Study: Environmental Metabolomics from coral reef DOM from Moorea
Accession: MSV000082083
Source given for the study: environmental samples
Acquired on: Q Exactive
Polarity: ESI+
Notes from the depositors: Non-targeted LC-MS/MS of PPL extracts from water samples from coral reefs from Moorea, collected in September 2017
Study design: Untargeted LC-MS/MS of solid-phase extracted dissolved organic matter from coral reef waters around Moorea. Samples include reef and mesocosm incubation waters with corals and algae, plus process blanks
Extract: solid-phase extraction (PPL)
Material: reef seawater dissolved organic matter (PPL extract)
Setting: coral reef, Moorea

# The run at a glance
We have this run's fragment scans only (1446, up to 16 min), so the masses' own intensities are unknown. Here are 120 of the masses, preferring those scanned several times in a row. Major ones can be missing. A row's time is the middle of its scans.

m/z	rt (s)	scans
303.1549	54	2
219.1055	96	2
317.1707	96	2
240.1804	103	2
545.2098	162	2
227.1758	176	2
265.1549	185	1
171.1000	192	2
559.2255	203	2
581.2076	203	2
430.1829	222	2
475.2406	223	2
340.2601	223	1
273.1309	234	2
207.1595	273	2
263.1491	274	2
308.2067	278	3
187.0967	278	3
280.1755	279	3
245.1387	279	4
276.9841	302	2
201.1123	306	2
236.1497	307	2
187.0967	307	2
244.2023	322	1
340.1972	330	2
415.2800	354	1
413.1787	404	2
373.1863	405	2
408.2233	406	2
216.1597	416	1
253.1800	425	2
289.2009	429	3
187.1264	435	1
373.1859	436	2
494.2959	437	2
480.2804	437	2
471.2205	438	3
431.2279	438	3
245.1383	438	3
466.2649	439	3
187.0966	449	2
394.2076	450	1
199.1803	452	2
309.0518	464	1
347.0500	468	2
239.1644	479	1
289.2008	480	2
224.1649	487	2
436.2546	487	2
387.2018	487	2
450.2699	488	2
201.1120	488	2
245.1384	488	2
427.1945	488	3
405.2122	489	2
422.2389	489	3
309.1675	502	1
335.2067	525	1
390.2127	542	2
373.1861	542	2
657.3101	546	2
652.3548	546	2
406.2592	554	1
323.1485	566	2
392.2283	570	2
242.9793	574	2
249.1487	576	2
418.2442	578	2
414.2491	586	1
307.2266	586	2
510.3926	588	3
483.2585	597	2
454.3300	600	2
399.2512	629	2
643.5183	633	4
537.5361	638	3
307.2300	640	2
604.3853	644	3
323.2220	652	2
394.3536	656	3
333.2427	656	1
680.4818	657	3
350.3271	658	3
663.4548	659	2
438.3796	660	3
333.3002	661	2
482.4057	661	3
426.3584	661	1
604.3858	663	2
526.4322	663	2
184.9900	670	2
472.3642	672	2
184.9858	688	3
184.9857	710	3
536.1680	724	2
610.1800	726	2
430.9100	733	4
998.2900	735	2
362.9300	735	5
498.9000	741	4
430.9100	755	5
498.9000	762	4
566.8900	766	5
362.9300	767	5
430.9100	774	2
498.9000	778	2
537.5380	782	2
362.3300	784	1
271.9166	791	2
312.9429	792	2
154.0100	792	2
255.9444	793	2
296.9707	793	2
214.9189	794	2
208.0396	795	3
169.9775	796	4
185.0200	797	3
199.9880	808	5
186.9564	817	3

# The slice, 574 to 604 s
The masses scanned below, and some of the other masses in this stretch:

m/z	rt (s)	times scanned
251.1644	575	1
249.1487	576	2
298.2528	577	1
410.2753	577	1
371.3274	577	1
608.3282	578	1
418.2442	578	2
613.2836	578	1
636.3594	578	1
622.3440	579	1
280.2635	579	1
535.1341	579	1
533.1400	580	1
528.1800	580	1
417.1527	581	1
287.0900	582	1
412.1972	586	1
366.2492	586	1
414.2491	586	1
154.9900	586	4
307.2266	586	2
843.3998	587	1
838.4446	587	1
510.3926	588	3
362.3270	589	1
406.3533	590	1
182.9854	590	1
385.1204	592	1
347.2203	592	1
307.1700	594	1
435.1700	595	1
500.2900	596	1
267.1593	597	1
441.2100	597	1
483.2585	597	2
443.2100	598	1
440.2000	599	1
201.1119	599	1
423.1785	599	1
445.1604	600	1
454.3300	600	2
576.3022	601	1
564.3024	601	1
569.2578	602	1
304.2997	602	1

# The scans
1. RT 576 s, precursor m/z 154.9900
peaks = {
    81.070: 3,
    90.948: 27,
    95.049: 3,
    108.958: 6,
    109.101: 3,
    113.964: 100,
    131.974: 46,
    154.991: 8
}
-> Likely iron adduct ion: FeC4H7N2O+.

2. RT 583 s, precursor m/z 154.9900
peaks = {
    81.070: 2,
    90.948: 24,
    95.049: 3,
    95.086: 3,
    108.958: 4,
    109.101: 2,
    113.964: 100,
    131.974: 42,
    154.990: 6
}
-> Likely iron adduct ion: FeC4H7N2O+.

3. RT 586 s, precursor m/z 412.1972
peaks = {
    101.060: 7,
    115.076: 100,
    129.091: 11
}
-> Best ion formula, uncertain: C20H30NO8+.
Peak assignments: m/z 101.060 C5H9O2+ | m/z 115.076 C6H11O2+ | m/z 129.091 C7H13O2+

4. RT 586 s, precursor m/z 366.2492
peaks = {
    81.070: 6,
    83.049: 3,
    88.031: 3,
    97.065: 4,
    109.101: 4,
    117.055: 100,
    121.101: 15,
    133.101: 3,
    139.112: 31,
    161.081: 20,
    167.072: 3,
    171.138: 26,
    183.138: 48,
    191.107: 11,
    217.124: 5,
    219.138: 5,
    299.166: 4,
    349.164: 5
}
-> C17H36NO7+; most likely C17H32O7 as [M+NH4]+. No structure assigned. Likely class: Carboxylic acids and derivatives.
Peak assignments: m/z 81.070 C6H9+ | m/z 117.055 C5H9O3+ | m/z 121.101 C9H13+ | m/z 139.112 C9H15O+ | m/z 161.081 C7H13O4+ | m/z 171.138 C10H19O2+ | m/z 183.138 C11H19O2+ | m/z 191.107 C12H15O2+ | m/z 219.138 C14H19O2+

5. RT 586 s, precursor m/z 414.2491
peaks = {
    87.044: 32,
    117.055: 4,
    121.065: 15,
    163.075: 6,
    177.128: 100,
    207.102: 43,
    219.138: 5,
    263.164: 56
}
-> The ion is C21H36NO7+.
Peak assignments: m/z 87.044 C4H7O2+ | m/z 121.065 C8H9O+ | m/z 163.075 C10H11O2+ | m/z 177.128 C12H17O+ | m/z 207.102 C12H15O3+ | m/z 219.138 C14H19O2+ | m/z 263.164 C16H23O3+

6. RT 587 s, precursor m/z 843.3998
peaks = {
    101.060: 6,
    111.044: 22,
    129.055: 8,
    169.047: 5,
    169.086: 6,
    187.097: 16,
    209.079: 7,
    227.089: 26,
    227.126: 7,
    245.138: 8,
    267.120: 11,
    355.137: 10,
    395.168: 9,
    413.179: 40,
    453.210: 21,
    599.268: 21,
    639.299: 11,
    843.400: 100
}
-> Best ion formula, uncertain: C39H64NaO18+.
Peak assignments: m/z 101.060 C5H9O2+ | m/z 111.044 C6H7O2+ | m/z 129.055 C6H9O3+ | m/z 169.047 C6H10NaO4+ | m/z 169.086 C9H13O3+ | m/z 187.097 C9H15O4+ | m/z 209.079 C9H14NaO4+ | m/z 227.089 C9H16NaO5+ | m/z 227.126 C10H20NaO4+ | m/z 245.138 C12H21O5+ | m/z 267.120 C12H20NaO5+ | m/z 355.137 C15H24NaO8+ | m/z 395.168 C18H28NaO8+ | m/z 413.179 C18H30NaO9+ | m/z 453.210 C21H34NaO9+ | m/z 599.268 C27H44NaO13+ | m/z 639.299 C30H48NaO13+ | m/z 843.400 precursor

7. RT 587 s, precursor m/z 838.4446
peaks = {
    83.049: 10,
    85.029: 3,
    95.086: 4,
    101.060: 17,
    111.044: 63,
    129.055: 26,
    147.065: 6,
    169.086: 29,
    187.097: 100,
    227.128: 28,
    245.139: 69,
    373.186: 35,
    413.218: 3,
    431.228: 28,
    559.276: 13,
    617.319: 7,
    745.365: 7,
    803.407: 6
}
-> C39H68NO18+; most likely C39H64O18 as [M+NH4]+. No structure assigned.
Peak assignments: m/z 83.049 C5H7O+ | m/z 101.060 C5H9O2+ | m/z 111.044 C6H7O2+ | m/z 129.055 C6H9O3+ | m/z 147.065 C6H11O4+ | m/z 169.086 C9H13O3+ | m/z 187.097 C9H15O4+ | m/z 227.128 C12H19O4+ | m/z 245.139 C12H21O5+ | m/z 373.186 C18H29O8+ | m/z 431.228 C21H35O9+ | m/z 559.276 C27H43O12+ | m/z 617.319 C30H49O13+ | m/z 745.365 C36H57O16+ | m/z 803.407 C39H63O17+

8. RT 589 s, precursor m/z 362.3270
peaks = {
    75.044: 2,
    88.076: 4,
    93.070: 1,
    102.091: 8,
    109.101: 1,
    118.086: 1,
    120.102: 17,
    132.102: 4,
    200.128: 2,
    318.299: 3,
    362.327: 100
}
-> The ion is C20H44NO4+.
Peak assignments: m/z 75.044 C3H7O2+ | m/z 88.076 C4H10NO+ | m/z 102.091 C5H12NO+ | m/z 120.102 C5H14NO2+ | m/z 132.102 C6H14NO2+ | m/z 362.327 precursor

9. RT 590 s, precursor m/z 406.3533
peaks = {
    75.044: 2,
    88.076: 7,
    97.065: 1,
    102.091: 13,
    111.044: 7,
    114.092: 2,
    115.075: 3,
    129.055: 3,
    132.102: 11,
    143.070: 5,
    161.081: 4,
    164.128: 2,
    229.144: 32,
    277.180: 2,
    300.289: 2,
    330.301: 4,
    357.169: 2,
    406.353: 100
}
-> C22H48NO5+; most likely C22H48NO5 as [M]+. No structure assigned.
Peak assignments: m/z 75.044 C3H7O2+ | m/z 88.076 C4H10NO+ | m/z 97.065 C6H9O+ | m/z 102.091 C5H12NO+ | m/z 111.044 C6H7O2+ | m/z 114.092 C6H12NO+ | m/z 115.075 C6H11O2+ | m/z 129.055 C6H9O3+ | m/z 132.102 C6H14NO2+ | m/z 143.070 C7H11O3+ | m/z 161.081 C7H13O4+ | m/z 164.128 C7H18NO3+ | m/z 300.289 C18H38NO2+ | m/z 330.301 C19H40NO3+ | m/z 406.353 precursor

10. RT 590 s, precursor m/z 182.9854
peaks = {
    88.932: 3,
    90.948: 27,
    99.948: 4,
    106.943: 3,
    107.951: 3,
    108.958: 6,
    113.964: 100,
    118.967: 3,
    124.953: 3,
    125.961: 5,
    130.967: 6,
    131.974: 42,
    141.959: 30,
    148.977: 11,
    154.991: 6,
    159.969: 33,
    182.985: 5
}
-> Likely iron adduct ion: FeC5H7N2O2+.

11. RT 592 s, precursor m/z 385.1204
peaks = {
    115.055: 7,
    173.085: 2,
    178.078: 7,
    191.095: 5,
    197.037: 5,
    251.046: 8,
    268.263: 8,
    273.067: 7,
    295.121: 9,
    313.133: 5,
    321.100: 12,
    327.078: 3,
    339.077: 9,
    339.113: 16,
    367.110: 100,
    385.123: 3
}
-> C21H22O5P+; most likely C21H21O5P as [M+H]+. No structure assigned.
Peak assignments: m/z 115.055 C9H7+ | m/z 197.037 C9H10O3P+ | m/z 273.067 C15H14O3P+ | m/z 339.077 C19H16O4P+ | m/z 367.110 C21H20O4P+ | m/z 385.123 precursor

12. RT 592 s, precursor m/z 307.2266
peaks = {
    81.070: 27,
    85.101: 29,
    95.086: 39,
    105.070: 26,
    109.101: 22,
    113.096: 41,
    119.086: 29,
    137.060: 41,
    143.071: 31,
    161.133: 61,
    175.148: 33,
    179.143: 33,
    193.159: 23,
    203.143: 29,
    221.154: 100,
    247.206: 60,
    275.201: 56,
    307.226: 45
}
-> Best ion formula, uncertain: C19H31O3+.
Peak assignments: m/z 81.070 C6H9+ | m/z 85.101 C6H13+ | m/z 95.086 C7H11+ | m/z 105.070 C8H9+ | m/z 109.101 C8H13+ | m/z 113.096 C7H13O+ | m/z 119.086 C9H11+ | m/z 137.060 C8H9O2+ | m/z 143.071 C7H11O3+ | m/z 161.133 C12H17+ | m/z 175.148 C13H19+ | m/z 179.143 C12H19O+ | m/z 193.159 C13H21O+ | m/z 203.143 C14H19O+ | m/z 221.154 C14H21O2+ | m/z 247.206 C17H27O+ | m/z 275.201 C18H27O2+ | m/z 307.226 precursor

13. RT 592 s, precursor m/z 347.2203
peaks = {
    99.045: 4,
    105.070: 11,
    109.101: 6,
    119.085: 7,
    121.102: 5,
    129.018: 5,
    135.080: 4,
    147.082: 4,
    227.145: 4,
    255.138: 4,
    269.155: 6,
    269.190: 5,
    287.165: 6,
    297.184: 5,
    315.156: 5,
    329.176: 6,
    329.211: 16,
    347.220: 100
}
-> Best ion formula, uncertain: C19H32NaO4+.
Peak assignments: m/z 99.045 C5H7O2+ | m/z 105.070 C8H9+ | m/z 109.101 C8H13+ | m/z 119.085 C9H11+ | m/z 121.102 C9H13+ | m/z 129.018 C5H5O4+ | m/z 135.080 C9H11O+ | m/z 269.190 C19H25O+ | m/z 347.220 precursor

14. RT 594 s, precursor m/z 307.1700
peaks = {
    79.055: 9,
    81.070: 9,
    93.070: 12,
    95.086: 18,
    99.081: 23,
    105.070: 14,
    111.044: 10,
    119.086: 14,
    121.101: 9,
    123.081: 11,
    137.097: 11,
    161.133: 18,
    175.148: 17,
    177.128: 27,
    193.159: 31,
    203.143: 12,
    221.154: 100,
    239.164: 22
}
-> Formula candidates: C21H23O2+ 0.84. Under C21H23O2+: assigned product ions: 203.143 C14H19O+, 177.128 C12H17O+, 175.148 C13H19+, 161.133 C12H17+, 137.097 C9H13O+, 123.081 C8H11O+, 121.101 C9H13+, 119.086 C9H11+, 111.044 C6H7O2+, 105.070 C8H9+, 99.081 C6H11O+, 95.086 C7H11+, 93.070 C7H9+, 81.070 C6H9+, 79.055 C6H7+.

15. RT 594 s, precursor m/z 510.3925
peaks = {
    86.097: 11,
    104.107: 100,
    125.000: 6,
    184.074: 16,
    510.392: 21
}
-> Likely the lipid LPC O-18:0 (C26H56NO6P, [M+H]+).
Peak assignments: m/z 86.097 C5H12N+ | m/z 104.107 C5H14NO+ | m/z 125.000 C2H6O4P+ | m/z 184.074 C5H15NO4P+ | m/z 510.392 precursor

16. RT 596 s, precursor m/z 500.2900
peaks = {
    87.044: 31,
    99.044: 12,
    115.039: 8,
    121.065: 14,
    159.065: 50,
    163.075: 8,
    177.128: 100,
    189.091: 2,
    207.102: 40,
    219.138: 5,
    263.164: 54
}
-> By mass alone: 159.065 C7H11O4+, 121.065 C8H9O+, 115.039 C5H7O3+, 99.044 C5H7O2+, 87.044 C4H7O2+. Formula candidates: C22H46NO9S+ 0.17.

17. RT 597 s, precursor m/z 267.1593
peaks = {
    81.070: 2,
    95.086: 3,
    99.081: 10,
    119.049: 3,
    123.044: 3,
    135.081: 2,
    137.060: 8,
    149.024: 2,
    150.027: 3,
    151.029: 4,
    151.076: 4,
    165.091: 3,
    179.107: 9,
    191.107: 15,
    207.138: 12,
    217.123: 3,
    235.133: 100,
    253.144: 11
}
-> C15H23O4+; most likely C15H22O4 as [M+H]+. No structure assigned.
Peak assignments: m/z 99.081 C6H11O+ | m/z 137.060 C8H9O2+ | m/z 179.107 C11H15O2+ | m/z 191.107 C12H15O2+ | m/z 207.138 C13H19O2+ | m/z 235.133 C14H19O3+ | m/z 253.144 C14H21O4+

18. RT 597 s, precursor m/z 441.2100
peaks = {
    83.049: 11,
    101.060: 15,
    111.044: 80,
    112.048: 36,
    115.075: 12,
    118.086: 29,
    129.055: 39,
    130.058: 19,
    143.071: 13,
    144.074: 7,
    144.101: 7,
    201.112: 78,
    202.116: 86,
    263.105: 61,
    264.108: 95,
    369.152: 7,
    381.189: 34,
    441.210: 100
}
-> The ion is C20H34NaO9+. This ion alone may not settle the call.

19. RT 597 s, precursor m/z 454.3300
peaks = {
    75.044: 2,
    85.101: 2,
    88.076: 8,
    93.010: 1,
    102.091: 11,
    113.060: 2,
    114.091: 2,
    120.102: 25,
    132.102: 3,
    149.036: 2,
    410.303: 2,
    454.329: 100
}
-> Best ion formula, uncertain: C22H49NO6P+. A better scan would help confirm this.
Peak assignments: m/z 75.044 C3H7O2+ | m/z 85.101 C6H13+ | m/z 88.076 C4H10NO+ | m/z 102.091 C5H12NO+ | m/z 113.060 C6H9O2+ | m/z 114.091 C6H12NO+ | m/z 120.102 C5H14NO2+ | m/z 132.102 C6H14NO2+ | m/z 149.036 C5H10O3P+ | m/z 410.303 C20H45NO5P+ | m/z 454.329 precursor

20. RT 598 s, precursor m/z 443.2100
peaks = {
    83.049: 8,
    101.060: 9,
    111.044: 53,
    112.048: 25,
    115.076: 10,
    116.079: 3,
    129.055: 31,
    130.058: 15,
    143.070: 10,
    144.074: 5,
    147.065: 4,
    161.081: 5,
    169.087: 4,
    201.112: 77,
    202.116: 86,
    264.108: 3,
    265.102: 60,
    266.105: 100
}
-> By mass alone: 143.070 C7H11O3+, 129.055 C6H9O3+, 115.076 C6H11O2+, 111.044 C6H7O2+, 101.060 C5H9O2+, 83.049 C5H7O+.

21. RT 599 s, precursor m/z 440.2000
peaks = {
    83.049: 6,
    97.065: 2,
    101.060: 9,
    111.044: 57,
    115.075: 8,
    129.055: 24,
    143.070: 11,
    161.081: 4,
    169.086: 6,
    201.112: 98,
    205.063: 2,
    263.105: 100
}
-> By mass alone: 143.070 C7H11O3+, 129.055 C6H9O3+, 115.075 C6H11O2+, 111.044 C6H7O2+, 101.060 C5H9O2+, 83.049 C5H7O+.

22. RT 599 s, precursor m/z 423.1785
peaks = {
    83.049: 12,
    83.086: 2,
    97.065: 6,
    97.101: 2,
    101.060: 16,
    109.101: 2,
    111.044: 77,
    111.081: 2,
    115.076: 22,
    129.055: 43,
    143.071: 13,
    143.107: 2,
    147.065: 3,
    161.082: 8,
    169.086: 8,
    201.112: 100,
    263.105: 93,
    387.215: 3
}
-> C19H32ClO8+; most likely C19H31ClO8 as [M+H]+. No structure assigned. This ion alone may not settle the call.
Peak assignments: m/z 83.049 C5H7O+ | m/z 97.065 C6H9O+ | m/z 101.060 C5H9O2+ | m/z 111.044 C6H7O2+ | m/z 115.076 C6H11O2+ | m/z 129.055 C6H9O3+ | m/z 143.071 C7H11O3+ | m/z 161.082 C7H13O4+ | m/z 169.086 C9H13O3+ | m/z 201.112 C10H17O4+ | m/z 263.105 C12H20ClO4+

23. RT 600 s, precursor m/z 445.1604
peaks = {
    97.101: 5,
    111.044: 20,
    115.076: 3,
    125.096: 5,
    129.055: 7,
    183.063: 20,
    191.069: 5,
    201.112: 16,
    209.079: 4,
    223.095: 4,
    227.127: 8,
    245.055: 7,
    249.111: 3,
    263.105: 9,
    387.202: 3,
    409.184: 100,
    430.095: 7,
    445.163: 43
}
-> Appears at about the same time as scan 22, and the two masses fit one molecule, C19H31ClO8, as [M+H]+ there and [M+Na]+ here. That would make the ion C19H31ClNaO8+.
Peak assignments: m/z 97.101 C7H13+ | m/z 111.044 C6H7O2+ | m/z 125.096 C8H13O+ | m/z 129.055 C6H9O3+ | m/z 183.063 C7H12NaO4+ | m/z 191.069 C9H12NaO3+ | m/z 201.112 C10H17O4+ | m/z 209.079 C9H14NaO4+ | m/z 223.095 C10H16NaO4+ | m/z 227.127 C12H19O4+ | m/z 245.055 C9H15ClNaO4+ | m/z 409.184 C19H30NaO8+ | m/z 445.163 precursor

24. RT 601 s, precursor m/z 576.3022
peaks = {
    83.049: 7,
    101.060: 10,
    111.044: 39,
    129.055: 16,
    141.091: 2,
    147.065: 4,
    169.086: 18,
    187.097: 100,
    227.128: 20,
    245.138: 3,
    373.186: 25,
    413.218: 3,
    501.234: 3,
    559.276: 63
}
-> C27H46NO12+; most likely C27H42O12 as [M+NH4]+. No structure assigned.
Peak assignments: m/z 83.049 C5H7O+ | m/z 101.060 C5H9O2+ | m/z 111.044 C6H7O2+ | m/z 129.055 C6H9O3+ | m/z 169.086 C9H13O3+ | m/z 187.097 C9H15O4+ | m/z 227.128 C12H19O4+ | m/z 373.186 C18H29O8+ | m/z 559.276 C27H43O12+

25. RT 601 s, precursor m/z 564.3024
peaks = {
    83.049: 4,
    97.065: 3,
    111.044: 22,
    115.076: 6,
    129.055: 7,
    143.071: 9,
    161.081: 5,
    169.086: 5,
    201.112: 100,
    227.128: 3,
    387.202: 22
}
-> The ion is C26H46NO12+.
Peak assignments: m/z 83.049 C5H7O+ | m/z 111.044 C6H7O2+ | m/z 115.076 C6H11O2+ | m/z 129.055 C6H9O3+ | m/z 143.071 C7H11O3+ | m/z 161.081 C7H13O4+ | m/z 169.086 C9H13O3+ | m/z 201.112 C10H17O4+ | m/z 387.202 C19H31O8+

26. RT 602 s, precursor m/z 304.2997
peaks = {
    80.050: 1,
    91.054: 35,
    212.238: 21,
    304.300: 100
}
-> The ion is C21H38N+. Likely class: Benzene and substituted derivatives.
Peak assignments: m/z 91.054 C7H7+ | m/z 212.238 C14H30N+ | m/z 304.300 precursor

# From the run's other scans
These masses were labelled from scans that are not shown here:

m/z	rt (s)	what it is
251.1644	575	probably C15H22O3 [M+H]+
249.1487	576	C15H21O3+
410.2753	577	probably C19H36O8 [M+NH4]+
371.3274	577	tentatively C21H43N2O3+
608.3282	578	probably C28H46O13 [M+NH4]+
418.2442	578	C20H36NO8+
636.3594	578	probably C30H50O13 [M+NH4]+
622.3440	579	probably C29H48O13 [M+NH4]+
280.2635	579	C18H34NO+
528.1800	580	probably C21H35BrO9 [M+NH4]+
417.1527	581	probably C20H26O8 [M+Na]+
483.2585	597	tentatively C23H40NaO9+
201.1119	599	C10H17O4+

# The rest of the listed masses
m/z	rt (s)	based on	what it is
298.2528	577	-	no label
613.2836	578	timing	probably [M+Na]+ of the molecule that gives 608.3282 (C28H46O13)
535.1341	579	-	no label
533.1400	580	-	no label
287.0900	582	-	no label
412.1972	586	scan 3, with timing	probably [M+NH4]+ of the molecule that gives 417.1527 (C20H26O8)
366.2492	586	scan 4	probably C17H32O7 [M+NH4]+
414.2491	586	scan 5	C21H36NO7+
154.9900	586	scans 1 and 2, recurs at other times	probably an iron adduct ion (perhaps background, or a peak's tail)
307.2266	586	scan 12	tentatively C19H31O3+
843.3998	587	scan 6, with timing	probably [M+Na]+ of the molecule that gives 838.4446 (C39H64O18)
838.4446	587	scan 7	probably C39H64O18 [M+NH4]+
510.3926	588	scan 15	likely LPC O-18:0, C26H56NO6P [M+H]+
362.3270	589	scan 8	C20H44NO4+
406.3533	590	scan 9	probably C22H48NO5 [M]+
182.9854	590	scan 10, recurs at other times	probably an iron adduct ion (perhaps background, or a peak's tail)
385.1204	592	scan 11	probably C21H21O5P [M+H]+
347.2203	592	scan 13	tentatively C19H32NaO4+
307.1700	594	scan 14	no label
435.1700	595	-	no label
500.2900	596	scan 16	no label
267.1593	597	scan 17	probably C15H22O4 [M+H]+
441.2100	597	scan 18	probably C20H34NaO9+
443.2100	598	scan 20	no label
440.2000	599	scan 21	no label
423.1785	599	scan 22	probably C19H31ClO8 [M+H]+
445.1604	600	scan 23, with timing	probably [M+Na]+ of the molecule that gives 423.1785 (C19H31ClO8)
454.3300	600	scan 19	tentatively C22H49NO6P+
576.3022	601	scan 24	probably C27H42O12 [M+NH4]+
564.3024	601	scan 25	C26H46NO12+
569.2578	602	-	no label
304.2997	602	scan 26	C21H38N+

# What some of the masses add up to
- At 578 s, 2 masses probably come from one molecule, C28H46O13: 608.3282 [M+NH4]+ and 613.2836 [M+Na]+.
- At 581 s, 2 masses probably come from one molecule, C20H26O8: 417.1527 [M+Na]+ and 412.1972 [M+NH4]+.
- At 587 s, 2 masses probably come from one molecule, C39H64O18: 838.4446 [M+NH4]+ and 843.3998 [M+Na]+.
- At 599 s, 2 masses probably come from one molecule, C19H31ClO8: 423.1785 [M+H]+ and 445.1604 [M+Na]+.